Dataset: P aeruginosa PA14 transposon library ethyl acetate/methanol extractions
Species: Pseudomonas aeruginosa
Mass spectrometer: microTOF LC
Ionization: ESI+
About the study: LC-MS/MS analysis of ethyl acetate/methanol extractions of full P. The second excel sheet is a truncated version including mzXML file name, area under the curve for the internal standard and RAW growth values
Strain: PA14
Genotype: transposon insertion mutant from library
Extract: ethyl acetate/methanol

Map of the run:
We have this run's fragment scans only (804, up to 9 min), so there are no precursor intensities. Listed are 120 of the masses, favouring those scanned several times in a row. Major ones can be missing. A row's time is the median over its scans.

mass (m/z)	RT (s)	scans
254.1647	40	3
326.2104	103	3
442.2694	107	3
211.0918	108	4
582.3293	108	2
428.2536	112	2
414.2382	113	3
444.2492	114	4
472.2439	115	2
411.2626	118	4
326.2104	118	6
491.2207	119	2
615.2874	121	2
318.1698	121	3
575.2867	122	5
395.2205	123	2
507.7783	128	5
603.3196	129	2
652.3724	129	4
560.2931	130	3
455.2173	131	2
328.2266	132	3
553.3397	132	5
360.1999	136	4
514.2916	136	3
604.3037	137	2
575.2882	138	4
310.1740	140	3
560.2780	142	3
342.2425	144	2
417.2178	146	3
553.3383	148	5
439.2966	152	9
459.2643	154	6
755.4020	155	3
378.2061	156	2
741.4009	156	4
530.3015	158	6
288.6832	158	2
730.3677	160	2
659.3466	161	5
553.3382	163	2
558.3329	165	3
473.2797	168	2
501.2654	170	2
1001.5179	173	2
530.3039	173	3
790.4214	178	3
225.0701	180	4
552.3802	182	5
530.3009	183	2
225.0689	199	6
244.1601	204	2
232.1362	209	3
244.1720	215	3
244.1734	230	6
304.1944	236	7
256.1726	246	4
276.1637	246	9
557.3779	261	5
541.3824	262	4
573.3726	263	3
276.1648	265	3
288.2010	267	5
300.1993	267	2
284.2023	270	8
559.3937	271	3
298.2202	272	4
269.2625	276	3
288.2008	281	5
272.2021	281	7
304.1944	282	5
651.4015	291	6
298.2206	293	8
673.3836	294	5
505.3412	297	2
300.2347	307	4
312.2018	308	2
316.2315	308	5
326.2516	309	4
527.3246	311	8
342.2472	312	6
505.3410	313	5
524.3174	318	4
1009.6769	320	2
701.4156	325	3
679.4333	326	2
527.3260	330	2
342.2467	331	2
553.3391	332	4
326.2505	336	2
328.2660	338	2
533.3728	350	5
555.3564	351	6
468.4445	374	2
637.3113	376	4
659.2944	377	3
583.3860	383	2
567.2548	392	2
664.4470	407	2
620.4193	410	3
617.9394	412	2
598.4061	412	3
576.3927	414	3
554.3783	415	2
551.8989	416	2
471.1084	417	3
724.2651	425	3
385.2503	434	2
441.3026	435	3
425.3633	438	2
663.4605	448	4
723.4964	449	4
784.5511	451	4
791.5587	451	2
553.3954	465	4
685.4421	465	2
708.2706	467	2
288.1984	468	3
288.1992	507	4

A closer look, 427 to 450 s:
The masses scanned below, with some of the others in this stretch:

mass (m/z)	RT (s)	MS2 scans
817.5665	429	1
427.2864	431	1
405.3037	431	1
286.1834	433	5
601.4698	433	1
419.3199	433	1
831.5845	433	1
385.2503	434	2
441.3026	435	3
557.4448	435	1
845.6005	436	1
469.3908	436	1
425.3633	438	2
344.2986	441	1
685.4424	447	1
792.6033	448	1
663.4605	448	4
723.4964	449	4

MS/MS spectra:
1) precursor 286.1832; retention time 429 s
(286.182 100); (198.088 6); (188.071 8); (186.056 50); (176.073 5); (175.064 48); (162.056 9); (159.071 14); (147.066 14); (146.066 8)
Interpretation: Probably not a sample metabolite as such: calcium adduct ion, CaC17H28N+. Estimated probability 0.58.

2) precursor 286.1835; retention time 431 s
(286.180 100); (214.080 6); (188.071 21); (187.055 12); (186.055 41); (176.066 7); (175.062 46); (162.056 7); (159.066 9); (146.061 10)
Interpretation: Probably not a sample metabolite as such: calcium adduct ion, CaC15H29NNa+. Estimated probability 0.79.

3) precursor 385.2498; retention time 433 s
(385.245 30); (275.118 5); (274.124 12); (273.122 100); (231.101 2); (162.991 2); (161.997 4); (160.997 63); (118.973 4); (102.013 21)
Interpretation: Ion C19H37N4S2+, likely [M+H]+ of C19H36N4S2; structure open. Estimated probability 0.71.
Assigned peaks:
- m/z 118.973 C2H3N2S2+
- m/z 273.122 C11H21N4S2+
- m/z 385.245 C19H37N4S2+ (precursor)
Structure candidates for C19H36N4S2 [M+H]+, most likely first:
- 6-(dioctylamino)-1H-1,3,5-triazine-2,4-dithione, CCCCCCCCN(CCCCCCCC)c1nc(=S)[nH]c(=S)[nH]1 10%
- 6-[bis(2-ethylhexyl)amino]-1H-1,3,5-triazine-2,4-dithione, CCCCC(CC)CN(CC(CC)CCCC)c1nc(=S)[nH]c(=S)[nH]1 6%
- none of these 84%

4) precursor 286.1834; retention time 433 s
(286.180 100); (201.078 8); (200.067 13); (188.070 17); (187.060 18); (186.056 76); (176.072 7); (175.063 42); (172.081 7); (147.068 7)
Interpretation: Probably not a sample metabolite as such: calcium adduct ion, CaC15H29NNa+. Estimated probability 0.79.

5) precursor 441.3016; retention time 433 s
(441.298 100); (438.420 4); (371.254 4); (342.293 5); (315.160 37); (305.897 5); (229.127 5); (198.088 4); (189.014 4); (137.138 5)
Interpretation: [M+Na]+ of C26H42O4; a weak lead is Diisononyl phthalate, CC(C)CCCCCCOC(=O)c1ccccc1C(=O)OCCCCCCC(C)C or something close to it. Estimated probability 0.68. Likely class: Benzene and substituted derivatives. A better scan would help confirm this.
Assigned peaks:
- m/z 189.014 C8H6NaO4+
- m/z 315.160 C17H24NaO4+
Structure candidates for C26H42O4 [M+Na]+, most likely first:
- Diisononyl phthalate, CC(C)CCCCCCOC(=O)c1ccccc1C(=O)OCCCCCCC(C)C 42%
- Bis(3,5,5-trimethylhexyl) phthalate, CC(CCOC(=O)c1ccccc1C(=O)OCCC(C)CC(C)(C)C)CC(C)(C)C 10%
- bis(2,4-dimethylheptyl) benzene-1,2-dicarboxylate, CCCC(C)CC(C)COC(=O)c1ccccc1C(=O)OCC(C)CC(C)CCC 6%
- Dinonyl phthalate, CCCCCCCCCOC(=O)c1ccccc1C(=O)OCCCCCCCCC 4%
- Di(2,6-dimethyl-4-heptyl) phthalate, CC(C)CC(CC(C)C)OC(=O)c1ccccc1C(=O)OC(CC(C)C)CC(C)C 3%
- none of these 35%

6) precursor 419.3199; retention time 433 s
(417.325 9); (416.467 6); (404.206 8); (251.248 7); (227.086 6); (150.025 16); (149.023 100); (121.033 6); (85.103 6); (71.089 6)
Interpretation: Appears at about the same time as scan 5, and together they fit one molecule, C26H42O4, as [M+Na]+ there and [M+H]+ here. [M+H]+ of C26H42O4; a weak lead is Diisononyl phthalate, CC(C)CCCCCCOC(=O)c1ccccc1C(=O)OCCCCCCC(C)C or something close to it. Estimated probability 0.60. Likely class: Benzene and substituted derivatives.
Assigned peaks:
- m/z 149.023 C8H5O3+
Structure candidates for C26H42O4 [M+H]+, most likely first:
- Diisononyl phthalate, CC(C)CCCCCCOC(=O)c1ccccc1C(=O)OCCCCCCC(C)C 13%
- Octyl decyl phthalate, CCCCCCCCCCOC(=O)c1ccccc1C(=O)OCCCCCCCC 6%
- 1-O-butyl 2-O-tetradecyl benzene-1,2-dicarboxylate, CCCCCCCCCCCCCCOC(=O)c1ccccc1C(=O)OCCCC 4%
- bis(4,5-dimethylheptyl) benzene-1,2-dicarboxylate, CCC(C)C(C)CCCOC(=O)c1ccccc1C(=O)OCCCC(C)C(C)CC 3%
- Dinonyl phthalate, CCCCCCCCCOC(=O)c1ccccc1C(=O)OCCCCCCCCC 3%
- none of these 71%

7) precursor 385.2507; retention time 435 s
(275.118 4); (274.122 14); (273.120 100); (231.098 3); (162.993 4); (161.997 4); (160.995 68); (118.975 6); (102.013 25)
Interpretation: Ion C19H37N4S2+, likely [M+H]+ of C19H36N4S2; structure open. Estimated probability 0.71.
Assigned peaks:
- m/z 273.120 C11H21N4S2+
Structure candidates for C19H36N4S2 [M+H]+, most likely first:
- 6-(dioctylamino)-1H-1,3,5-triazine-2,4-dithione, CCCCCCCCN(CCCCCCCC)c1nc(=S)[nH]c(=S)[nH]1 10%
- 6-[bis(2-ethylhexyl)amino]-1H-1,3,5-triazine-2,4-dithione, CCCCC(CC)CN(CC(CC)CCCC)c1nc(=S)[nH]c(=S)[nH]1 6%
- none of these 84%

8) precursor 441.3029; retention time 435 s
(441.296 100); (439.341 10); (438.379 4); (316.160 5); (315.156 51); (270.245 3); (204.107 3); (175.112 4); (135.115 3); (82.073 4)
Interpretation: [M+Na]+ of C26H42O4; a weak lead is Diisononyl phthalate, CC(C)CCCCCCOC(=O)c1ccccc1C(=O)OCCCCCCC(C)C or something close to it. Estimated probability 0.60. Likely class: Benzene and substituted derivatives. A better scan would help confirm this.
Assigned peaks:
- m/z 175.112 C12H15O+
- m/z 315.156 C17H24NaO4+
- m/z 441.296 C26H42NaO4+ (precursor)
Structure candidates for C26H42O4 [M+Na]+, most likely first:
- Diisononyl phthalate, CC(C)CCCCCCOC(=O)c1ccccc1C(=O)OCCCCCCC(C)C 37%
- Bis(3,5,5-trimethylhexyl) phthalate, CC(CCOC(=O)c1ccccc1C(=O)OCCC(C)CC(C)(C)C)CC(C)(C)C 9%
- bis(2,4-dimethylheptyl) benzene-1,2-dicarboxylate, CCCC(C)CC(C)COC(=O)c1ccccc1C(=O)OCC(C)CC(C)CCC 6%
- Dinonyl phthalate, CCCCCCCCCOC(=O)c1ccccc1C(=O)OCCCCCCCCC 4%
- Di(2,6-dimethyl-4-heptyl) phthalate, CC(C)CC(CC(C)C)OC(=O)c1ccccc1C(=O)OC(CC(C)C)CC(C)C 3%
- none of these 41%

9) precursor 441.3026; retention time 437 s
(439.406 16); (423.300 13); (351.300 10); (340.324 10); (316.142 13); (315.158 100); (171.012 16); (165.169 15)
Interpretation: [M+Na]+ of C26H42O4; a weak lead is Diisononyl phthalate, CC(C)CCCCCCOC(=O)c1ccccc1C(=O)OCCCCCCC(C)C or something close to it. Estimated probability 0.67. Likely class: Benzene and substituted derivatives. A better scan would help confirm this.
Assigned peaks:
- m/z 315.158 C17H24NaO4+
Structure candidates for C26H42O4 [M+Na]+, most likely first:
- Diisononyl phthalate, CC(C)CCCCCCOC(=O)c1ccccc1C(=O)OCCCCCCC(C)C 42%
- Bis(3,5,5-trimethylhexyl) phthalate, CC(CCOC(=O)c1ccccc1C(=O)OCCC(C)CC(C)(C)C)CC(C)(C)C 10%
- bis(2,4-dimethylheptyl) benzene-1,2-dicarboxylate, CCCC(C)CC(C)COC(=O)c1ccccc1C(=O)OCC(C)CC(C)CCC 6%
- Dinonyl phthalate, CCCCCCCCCOC(=O)c1ccccc1C(=O)OCCCCCCCCC 4%
- Di(2,6-dimethyl-4-heptyl) phthalate, CC(C)CC(CC(C)C)OC(=O)c1ccccc1C(=O)OC(CC(C)C)CC(C)C 3%
- none of these 35%

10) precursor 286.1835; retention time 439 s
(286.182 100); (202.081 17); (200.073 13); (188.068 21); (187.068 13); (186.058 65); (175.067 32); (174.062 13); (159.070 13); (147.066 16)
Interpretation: Probably not a sample metabolite as such: calcium adduct ion, CaC15H29NNa+. Estimated probability 0.79.

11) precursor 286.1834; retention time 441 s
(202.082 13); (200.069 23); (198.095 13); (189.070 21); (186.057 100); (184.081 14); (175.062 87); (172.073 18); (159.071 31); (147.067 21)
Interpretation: Probably not a sample metabolite as such: calcium adduct ion, CaC17H28N+. Estimated probability 0.58.

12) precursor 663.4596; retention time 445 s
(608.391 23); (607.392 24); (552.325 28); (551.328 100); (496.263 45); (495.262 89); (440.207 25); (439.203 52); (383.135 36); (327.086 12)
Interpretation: Likely Tris(2,4-di-tert-butylphenyl)phosphate, CC(C)(C)c1ccc(OP(=O)(Oc2ccc(C(C)(C)C)cc2C(C)(C)C)Oc2ccc(C(C)(C)C)cc2C(C)(C)C)c(C(C)(C)C)c1 (C42H63O4P, [M+H]+). Estimated probability 0.83. Likely class: Organic phosphoric acids and derivatives.
Assigned peaks:
- m/z 439.203 C26H32O4P+
- m/z 495.262 C30H40O4P+
- m/z 551.328 C34H48O4P+
- m/z 607.392 C38H56O4P+
Structure candidates for C42H63O4P [M+H]+, most likely first:
- Tris(2,4-di-tert-butylphenyl)phosphate, CC(C)(C)c1ccc(OP(=O)(Oc2ccc(C(C)(C)C)cc2C(C)(C)C)Oc2ccc(C(C)(C)C)cc2C(C)(C)C)c(C(C)(C)C)c1 83%
- none of these 17%

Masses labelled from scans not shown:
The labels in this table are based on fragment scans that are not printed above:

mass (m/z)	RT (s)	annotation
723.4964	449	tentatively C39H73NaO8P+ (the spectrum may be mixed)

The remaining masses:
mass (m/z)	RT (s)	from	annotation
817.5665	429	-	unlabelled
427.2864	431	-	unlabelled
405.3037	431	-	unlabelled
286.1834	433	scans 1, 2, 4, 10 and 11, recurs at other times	probably a calcium adduct ion (perhaps background, or a peak's tail)
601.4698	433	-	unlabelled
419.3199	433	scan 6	tentatively Diisononyl phthalate or an isomer, C26H42O4 [M+H]+, usually a lab contaminant
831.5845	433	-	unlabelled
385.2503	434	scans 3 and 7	probably C19H36N4S2 [M+H]+
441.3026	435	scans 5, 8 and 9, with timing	probably [M+Na]+ of the molecule that gives 419.3199 (tentatively Diisononyl phthalate or an isomer), usually a lab contaminant
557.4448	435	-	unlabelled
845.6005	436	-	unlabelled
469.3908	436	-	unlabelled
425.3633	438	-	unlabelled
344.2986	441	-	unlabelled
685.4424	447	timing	probably [M+Na]+ of the molecule that gives 663.4605 (likely Tris(2,4-di-tert-butylphenyl)phosphate), usually a lab contaminant
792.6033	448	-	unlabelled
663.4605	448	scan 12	likely Tris(2,4-di-tert-butylphenyl)phosphate, C42H63O4P [M+H]+, usually a lab contaminant

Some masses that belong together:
- At 433 s, 2 masses probably come from one molecule, tentatively Diisononyl phthalate or an isomer (C26H42O4), usually a lab contaminant: 419.3199 [M+H]+ and 441.3026 [M+Na]+.
- At 448 s, 2 masses probably come from one molecule, likely Tris(2,4-di-tert-butylphenyl)phosphate (C42H63O4P), usually a lab contaminant: 663.4605 [M+H]+ and 685.4424 [M+Na]+.